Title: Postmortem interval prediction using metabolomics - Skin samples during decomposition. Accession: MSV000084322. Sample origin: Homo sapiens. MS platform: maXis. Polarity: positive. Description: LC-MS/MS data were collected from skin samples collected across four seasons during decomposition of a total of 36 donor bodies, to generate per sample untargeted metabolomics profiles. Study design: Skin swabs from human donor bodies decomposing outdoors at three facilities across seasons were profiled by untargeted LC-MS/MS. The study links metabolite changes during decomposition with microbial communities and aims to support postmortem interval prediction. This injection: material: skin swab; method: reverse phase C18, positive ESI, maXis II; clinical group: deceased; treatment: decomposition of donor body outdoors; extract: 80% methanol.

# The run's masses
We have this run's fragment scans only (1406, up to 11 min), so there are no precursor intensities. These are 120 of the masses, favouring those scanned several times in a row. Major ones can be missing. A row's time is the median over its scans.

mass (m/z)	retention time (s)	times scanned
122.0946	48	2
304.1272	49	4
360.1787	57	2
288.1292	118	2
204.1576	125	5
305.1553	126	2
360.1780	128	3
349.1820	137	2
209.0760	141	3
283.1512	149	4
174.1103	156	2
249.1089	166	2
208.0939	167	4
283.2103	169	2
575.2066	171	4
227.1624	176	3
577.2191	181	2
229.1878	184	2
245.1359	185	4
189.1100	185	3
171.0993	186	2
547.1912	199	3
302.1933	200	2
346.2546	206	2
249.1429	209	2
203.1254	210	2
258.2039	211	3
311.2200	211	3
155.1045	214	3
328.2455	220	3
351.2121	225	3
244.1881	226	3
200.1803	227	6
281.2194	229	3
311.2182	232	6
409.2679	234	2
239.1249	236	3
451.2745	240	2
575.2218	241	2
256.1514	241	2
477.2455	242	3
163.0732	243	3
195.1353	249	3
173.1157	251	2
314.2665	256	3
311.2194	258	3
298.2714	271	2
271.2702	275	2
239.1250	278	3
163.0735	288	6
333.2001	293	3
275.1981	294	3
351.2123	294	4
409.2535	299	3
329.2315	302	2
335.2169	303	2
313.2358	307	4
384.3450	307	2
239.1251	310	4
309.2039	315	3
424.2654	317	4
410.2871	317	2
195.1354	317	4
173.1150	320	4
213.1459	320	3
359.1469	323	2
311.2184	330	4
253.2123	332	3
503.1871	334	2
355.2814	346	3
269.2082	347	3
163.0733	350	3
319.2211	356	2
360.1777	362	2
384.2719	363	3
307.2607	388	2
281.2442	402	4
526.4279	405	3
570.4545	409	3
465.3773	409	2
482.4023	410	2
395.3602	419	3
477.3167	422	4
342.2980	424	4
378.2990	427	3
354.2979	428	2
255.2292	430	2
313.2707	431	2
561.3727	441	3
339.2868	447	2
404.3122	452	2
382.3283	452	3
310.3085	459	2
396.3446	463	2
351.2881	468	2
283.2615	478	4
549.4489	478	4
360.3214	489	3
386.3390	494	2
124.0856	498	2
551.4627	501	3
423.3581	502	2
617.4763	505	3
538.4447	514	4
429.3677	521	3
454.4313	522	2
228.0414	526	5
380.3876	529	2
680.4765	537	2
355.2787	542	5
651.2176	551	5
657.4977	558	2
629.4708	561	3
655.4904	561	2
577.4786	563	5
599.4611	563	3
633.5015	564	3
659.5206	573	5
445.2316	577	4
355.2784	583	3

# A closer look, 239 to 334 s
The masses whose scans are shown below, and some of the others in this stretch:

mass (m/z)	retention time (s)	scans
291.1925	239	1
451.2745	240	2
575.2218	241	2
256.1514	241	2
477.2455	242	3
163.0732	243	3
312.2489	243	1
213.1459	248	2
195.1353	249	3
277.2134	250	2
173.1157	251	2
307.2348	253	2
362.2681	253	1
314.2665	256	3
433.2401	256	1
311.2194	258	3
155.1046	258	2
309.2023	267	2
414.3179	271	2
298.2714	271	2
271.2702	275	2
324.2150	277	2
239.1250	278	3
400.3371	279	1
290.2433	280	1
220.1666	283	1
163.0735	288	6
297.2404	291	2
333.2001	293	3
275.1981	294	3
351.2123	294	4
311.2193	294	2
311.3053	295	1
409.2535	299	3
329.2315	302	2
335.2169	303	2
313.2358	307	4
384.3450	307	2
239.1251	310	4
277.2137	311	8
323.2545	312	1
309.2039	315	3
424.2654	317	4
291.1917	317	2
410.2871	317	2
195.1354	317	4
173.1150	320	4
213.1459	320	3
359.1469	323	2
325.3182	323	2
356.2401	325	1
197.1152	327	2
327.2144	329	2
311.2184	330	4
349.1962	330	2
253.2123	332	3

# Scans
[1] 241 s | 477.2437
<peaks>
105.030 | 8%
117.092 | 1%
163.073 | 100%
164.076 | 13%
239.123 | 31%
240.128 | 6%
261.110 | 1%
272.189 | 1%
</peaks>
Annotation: Ion formula probably C26H37O8+. This ion alone may not settle the call. Some main peaks are unassigned, so the spectrum may be mixed.

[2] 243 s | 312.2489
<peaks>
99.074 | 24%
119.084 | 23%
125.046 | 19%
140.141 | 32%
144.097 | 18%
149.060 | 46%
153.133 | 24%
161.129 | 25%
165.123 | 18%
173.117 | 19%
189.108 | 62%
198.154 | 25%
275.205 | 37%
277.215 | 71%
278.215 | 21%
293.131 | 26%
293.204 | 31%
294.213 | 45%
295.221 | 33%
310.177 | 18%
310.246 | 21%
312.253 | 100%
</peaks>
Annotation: Ion formula probably C18H34NO3+. A better scan would help confirm this. Some main peaks are unassigned, so the spectrum may be mixed.

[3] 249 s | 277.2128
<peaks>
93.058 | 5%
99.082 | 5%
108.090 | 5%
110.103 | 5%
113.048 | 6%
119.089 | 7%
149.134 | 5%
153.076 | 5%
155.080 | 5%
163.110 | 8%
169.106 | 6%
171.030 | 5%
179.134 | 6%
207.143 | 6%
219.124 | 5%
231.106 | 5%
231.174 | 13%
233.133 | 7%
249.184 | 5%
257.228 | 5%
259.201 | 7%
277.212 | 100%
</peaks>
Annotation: Neutral losses: C2H4 to 249.184. Fragments with one fitting formula: 99.082 C6H11O+.

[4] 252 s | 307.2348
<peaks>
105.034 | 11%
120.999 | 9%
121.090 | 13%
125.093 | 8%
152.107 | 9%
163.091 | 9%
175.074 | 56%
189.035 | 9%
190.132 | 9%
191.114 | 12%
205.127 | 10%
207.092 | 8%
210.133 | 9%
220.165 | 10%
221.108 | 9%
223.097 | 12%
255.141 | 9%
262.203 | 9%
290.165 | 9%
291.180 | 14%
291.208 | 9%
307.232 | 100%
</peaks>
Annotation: Ranked ion formulas (unconfirmed): C18H31N2O2+, score 0.12.

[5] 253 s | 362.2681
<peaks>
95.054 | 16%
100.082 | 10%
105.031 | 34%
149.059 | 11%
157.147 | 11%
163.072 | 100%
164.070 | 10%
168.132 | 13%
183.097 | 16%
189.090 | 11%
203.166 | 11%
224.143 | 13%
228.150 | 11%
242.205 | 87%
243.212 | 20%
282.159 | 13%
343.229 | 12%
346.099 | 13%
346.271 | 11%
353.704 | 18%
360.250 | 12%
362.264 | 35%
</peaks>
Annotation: Ion formula probably C22H36NO3+.

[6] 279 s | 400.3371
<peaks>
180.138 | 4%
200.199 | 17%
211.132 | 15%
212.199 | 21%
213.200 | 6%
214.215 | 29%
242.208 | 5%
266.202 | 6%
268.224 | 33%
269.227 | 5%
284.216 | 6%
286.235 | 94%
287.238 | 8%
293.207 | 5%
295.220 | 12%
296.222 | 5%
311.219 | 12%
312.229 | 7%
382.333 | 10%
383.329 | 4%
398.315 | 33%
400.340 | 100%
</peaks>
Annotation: Ion formula probably C23H46NO4+. A better scan would help confirm this. (p = 0.73).
Fragment ions: 180.138 C11H18NO+ | 200.199 C12H26NO+ | 211.132 C12H19O3+ | 214.215 C13H28NO+ | 286.235 C16H32NO3+ | 382.333 C23H44NO3+ (H2O lost) | 400.340 precursor

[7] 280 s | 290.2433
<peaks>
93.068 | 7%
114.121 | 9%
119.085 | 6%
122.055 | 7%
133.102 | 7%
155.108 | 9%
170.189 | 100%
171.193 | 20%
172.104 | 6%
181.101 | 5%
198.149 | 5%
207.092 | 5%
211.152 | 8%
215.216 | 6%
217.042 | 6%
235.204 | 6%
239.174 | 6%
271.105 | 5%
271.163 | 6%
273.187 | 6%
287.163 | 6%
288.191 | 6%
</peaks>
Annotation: Ion formula probably C17H33NNaO+. This ion alone may not settle the call. (p = 0.59).
Fragment ions: 133.102 C10H13+ | 170.189 C11H24N+

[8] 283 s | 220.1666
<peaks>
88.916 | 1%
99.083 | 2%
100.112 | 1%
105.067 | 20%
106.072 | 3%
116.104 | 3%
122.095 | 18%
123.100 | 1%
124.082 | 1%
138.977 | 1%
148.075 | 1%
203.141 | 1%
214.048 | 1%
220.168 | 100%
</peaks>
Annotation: Ion formula probably C14H22NO+. A better scan would help confirm this.

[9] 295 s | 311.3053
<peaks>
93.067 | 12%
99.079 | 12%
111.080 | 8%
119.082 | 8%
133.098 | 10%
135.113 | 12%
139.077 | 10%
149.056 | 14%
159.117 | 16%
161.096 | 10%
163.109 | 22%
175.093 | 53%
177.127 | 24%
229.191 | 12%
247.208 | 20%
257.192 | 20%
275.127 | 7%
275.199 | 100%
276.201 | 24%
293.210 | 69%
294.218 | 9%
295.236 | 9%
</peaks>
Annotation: Ion formula probably C19H39N2O+. This spectrum alone may not be enough to confirm it. Some main peaks are unassigned, so the spectrum may be mixed.

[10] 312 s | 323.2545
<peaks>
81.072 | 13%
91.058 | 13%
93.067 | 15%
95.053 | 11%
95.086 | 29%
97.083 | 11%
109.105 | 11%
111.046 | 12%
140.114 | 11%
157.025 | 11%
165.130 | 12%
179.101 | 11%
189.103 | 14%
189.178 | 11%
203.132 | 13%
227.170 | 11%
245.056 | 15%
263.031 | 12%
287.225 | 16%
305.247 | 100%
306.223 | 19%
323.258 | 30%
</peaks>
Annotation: Ion formula probably C20H35O3+. A better scan would help confirm this. Some main peaks are unassigned, so the spectrum may be mixed.

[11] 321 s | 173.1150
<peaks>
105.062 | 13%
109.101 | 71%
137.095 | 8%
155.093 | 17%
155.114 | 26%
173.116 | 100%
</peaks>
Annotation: Ion C9H17O3+, likely [M+H]+ of C9H16O3; structure open. A better scan would help confirm this. (p = 0.73).
Fragment ions: 109.101 C8H13+ (CH2O2 + H2O lost) | 137.095 C9H13O+ (2 H2O lost) | 173.116 precursor

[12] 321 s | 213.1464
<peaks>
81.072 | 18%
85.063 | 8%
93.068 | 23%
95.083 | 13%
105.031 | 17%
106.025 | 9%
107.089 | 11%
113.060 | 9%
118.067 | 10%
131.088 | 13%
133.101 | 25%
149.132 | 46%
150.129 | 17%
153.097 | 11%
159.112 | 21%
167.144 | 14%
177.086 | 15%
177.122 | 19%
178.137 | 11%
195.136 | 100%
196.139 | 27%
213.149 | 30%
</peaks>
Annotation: Ion formula probably C12H21O3+.

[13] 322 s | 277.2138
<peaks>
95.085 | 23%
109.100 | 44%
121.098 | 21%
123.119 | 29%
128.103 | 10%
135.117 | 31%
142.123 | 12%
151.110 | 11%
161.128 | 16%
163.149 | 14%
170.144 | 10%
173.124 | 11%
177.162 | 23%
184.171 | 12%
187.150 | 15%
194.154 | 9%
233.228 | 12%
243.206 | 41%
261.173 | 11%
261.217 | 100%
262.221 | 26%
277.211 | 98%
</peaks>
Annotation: Fragments with one fitting formula: 123.119 C9H15+.

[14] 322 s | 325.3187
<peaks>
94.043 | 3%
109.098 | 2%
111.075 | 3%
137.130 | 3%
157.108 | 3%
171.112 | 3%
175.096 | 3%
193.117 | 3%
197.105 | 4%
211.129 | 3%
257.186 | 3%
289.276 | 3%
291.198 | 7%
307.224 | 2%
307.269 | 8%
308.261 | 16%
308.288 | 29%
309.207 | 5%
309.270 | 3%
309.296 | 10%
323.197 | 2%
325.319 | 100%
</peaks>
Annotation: Ion formula probably C20H41N2O+.

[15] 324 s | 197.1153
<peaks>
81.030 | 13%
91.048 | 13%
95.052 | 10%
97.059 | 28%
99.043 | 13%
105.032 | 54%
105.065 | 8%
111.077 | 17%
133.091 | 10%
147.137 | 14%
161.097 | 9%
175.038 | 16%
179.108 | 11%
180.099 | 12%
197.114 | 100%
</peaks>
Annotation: Fragments with one fitting formula: 147.137 C8H19O2+.

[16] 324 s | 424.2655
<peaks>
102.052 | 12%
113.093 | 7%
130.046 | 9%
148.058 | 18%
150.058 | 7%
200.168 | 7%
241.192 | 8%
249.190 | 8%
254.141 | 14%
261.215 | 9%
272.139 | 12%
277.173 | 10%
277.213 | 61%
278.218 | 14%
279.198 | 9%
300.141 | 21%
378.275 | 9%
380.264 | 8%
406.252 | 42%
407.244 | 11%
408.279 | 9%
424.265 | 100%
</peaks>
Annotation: Ion formula probably C23H38NO6+. A better scan would help confirm this.

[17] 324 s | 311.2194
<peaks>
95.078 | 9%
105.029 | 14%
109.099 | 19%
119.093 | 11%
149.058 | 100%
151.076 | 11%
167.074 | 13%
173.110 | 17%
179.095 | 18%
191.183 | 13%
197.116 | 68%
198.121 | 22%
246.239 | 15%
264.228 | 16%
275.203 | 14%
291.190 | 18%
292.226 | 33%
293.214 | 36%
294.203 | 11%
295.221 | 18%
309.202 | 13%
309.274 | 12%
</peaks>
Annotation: Ion formula C18H31O4+; adduct and structure open. A better scan would help confirm this. Some main peaks are unassigned, so the spectrum may be mixed.

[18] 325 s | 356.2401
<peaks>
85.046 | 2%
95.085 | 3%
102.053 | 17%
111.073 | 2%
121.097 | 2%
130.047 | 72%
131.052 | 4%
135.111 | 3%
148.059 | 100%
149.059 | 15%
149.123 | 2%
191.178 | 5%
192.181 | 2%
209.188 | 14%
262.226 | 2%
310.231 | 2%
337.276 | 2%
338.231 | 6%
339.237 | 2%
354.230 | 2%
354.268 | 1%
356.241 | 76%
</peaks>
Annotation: Ion C19H34NO5+, likely [M+H]+ of C19H33NO5; structure open. (p = 0.83). Class: Carboxylic acids and derivatives. A better scan would help confirm this.
Fragment ions: 148.059 C5H10NO4+ | 149.059 C9H9O2+ | 191.178 C14H23+ | 209.188 C14H25O+ | 338.231 C19H32NO4+ (H2O lost) | 356.241 precursor

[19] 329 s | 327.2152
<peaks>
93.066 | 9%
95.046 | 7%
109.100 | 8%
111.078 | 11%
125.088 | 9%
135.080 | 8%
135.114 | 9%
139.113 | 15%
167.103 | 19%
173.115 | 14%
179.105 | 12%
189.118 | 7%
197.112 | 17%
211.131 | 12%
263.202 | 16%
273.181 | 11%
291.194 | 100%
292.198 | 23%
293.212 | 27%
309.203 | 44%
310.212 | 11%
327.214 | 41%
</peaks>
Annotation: Ion formula probably C18H31O5+. (p = 0.59).
Fragment ions: 109.100 C8H13+ | 135.080 C9H11O+ | 139.113 C9H15O+ | 173.115 C9H17O3+ | 179.105 C11H15O2+ | 263.202 C17H27O2+ (CH2O2 + H2O lost) | 291.194 C18H27O3+ (2 H2O lost) | 309.203 C18H29O4+ (H2O lost) | 327.214 precursor

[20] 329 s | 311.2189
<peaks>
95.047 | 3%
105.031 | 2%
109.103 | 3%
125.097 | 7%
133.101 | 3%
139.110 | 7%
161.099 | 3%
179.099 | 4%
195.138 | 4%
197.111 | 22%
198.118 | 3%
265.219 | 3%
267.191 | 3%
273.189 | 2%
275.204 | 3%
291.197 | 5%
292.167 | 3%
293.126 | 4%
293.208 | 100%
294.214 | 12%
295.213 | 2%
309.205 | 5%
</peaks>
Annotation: Ion formula probably C18H31O4+.

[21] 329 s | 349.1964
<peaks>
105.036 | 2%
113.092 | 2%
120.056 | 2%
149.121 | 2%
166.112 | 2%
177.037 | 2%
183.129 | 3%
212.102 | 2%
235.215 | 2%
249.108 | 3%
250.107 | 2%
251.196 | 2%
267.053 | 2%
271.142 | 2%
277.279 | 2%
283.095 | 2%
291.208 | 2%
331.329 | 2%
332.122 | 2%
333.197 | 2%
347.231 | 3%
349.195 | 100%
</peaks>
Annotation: Ion formula probably C18H30NaO5+. This ion alone may not settle the call.

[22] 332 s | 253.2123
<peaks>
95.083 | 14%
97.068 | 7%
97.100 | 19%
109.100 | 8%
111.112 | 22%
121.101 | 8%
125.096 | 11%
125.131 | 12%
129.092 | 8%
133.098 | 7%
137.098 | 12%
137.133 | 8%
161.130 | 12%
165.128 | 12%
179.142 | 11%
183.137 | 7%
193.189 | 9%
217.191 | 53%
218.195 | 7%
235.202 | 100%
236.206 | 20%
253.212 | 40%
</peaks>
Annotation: Neutral losses: H2O to 235.202, 2 H2O to 217.191. Fragments with one fitting formula: 97.100 C7H13+. Ranked ion formulas (unconfirmed): C14H30NaO2+, score 0.20.

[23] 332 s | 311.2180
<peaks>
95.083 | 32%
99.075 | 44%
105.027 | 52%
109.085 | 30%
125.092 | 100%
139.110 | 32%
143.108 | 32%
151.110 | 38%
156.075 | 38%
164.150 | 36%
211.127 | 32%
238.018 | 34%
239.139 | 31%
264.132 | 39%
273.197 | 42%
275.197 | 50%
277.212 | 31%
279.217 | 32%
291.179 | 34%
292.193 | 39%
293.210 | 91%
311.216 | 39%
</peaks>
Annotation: Ion formula C18H31O4+; adduct and structure open. A better scan would help confirm this. Some main peaks are unassigned, so the spectrum may be mixed.

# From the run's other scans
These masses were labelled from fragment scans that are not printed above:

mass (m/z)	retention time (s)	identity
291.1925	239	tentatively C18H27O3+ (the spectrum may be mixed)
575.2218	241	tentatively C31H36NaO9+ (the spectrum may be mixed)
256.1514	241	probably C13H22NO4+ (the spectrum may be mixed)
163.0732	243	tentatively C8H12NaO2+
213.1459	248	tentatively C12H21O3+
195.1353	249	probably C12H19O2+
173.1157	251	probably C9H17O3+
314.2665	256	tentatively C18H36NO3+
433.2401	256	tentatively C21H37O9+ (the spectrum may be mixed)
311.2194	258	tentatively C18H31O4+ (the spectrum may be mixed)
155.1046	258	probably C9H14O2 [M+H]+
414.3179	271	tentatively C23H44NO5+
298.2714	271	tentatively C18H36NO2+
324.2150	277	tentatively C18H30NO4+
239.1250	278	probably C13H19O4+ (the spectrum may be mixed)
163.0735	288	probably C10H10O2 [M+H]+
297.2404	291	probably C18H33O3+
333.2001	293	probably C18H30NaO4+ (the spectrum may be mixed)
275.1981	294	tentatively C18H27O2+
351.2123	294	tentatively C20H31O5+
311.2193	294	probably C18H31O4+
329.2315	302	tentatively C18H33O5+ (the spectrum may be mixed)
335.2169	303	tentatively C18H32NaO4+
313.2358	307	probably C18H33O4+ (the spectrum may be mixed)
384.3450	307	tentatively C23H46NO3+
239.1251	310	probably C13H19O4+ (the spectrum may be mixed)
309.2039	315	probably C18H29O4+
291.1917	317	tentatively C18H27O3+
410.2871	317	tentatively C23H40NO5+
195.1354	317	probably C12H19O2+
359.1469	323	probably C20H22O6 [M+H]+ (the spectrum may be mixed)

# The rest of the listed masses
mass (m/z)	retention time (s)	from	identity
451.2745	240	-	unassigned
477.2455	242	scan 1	tentatively C26H37O8+ (the spectrum may be mixed)
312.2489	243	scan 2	tentatively C18H34NO3+ (the spectrum may be mixed)
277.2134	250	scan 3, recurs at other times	unassigned (perhaps background, or a peak's tail)
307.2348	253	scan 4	unassigned
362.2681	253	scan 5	tentatively C22H36NO3+
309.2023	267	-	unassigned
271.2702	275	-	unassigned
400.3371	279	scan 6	tentatively C23H46NO4+
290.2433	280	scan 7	tentatively C17H33NNaO+
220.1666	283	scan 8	tentatively C14H22NO+
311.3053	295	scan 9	tentatively C19H39N2O+ (the spectrum may be mixed)
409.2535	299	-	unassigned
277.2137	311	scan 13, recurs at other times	unassigned (perhaps background, or a peak's tail)
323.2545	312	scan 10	tentatively C20H35O3+ (the spectrum may be mixed)
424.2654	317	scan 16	tentatively C23H38NO6+
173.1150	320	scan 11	probably C9H16O3 [M+H]+
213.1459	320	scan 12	tentatively C12H21O3+
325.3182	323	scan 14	tentatively C20H41N2O+
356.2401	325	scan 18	probably C19H33NO5 [M+H]+
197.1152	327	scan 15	unassigned
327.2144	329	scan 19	tentatively C18H31O5+
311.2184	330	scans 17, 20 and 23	probably C18H31O4+ (the spectrum may be mixed)
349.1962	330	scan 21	tentatively C18H30NaO5+
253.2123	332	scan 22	unassigned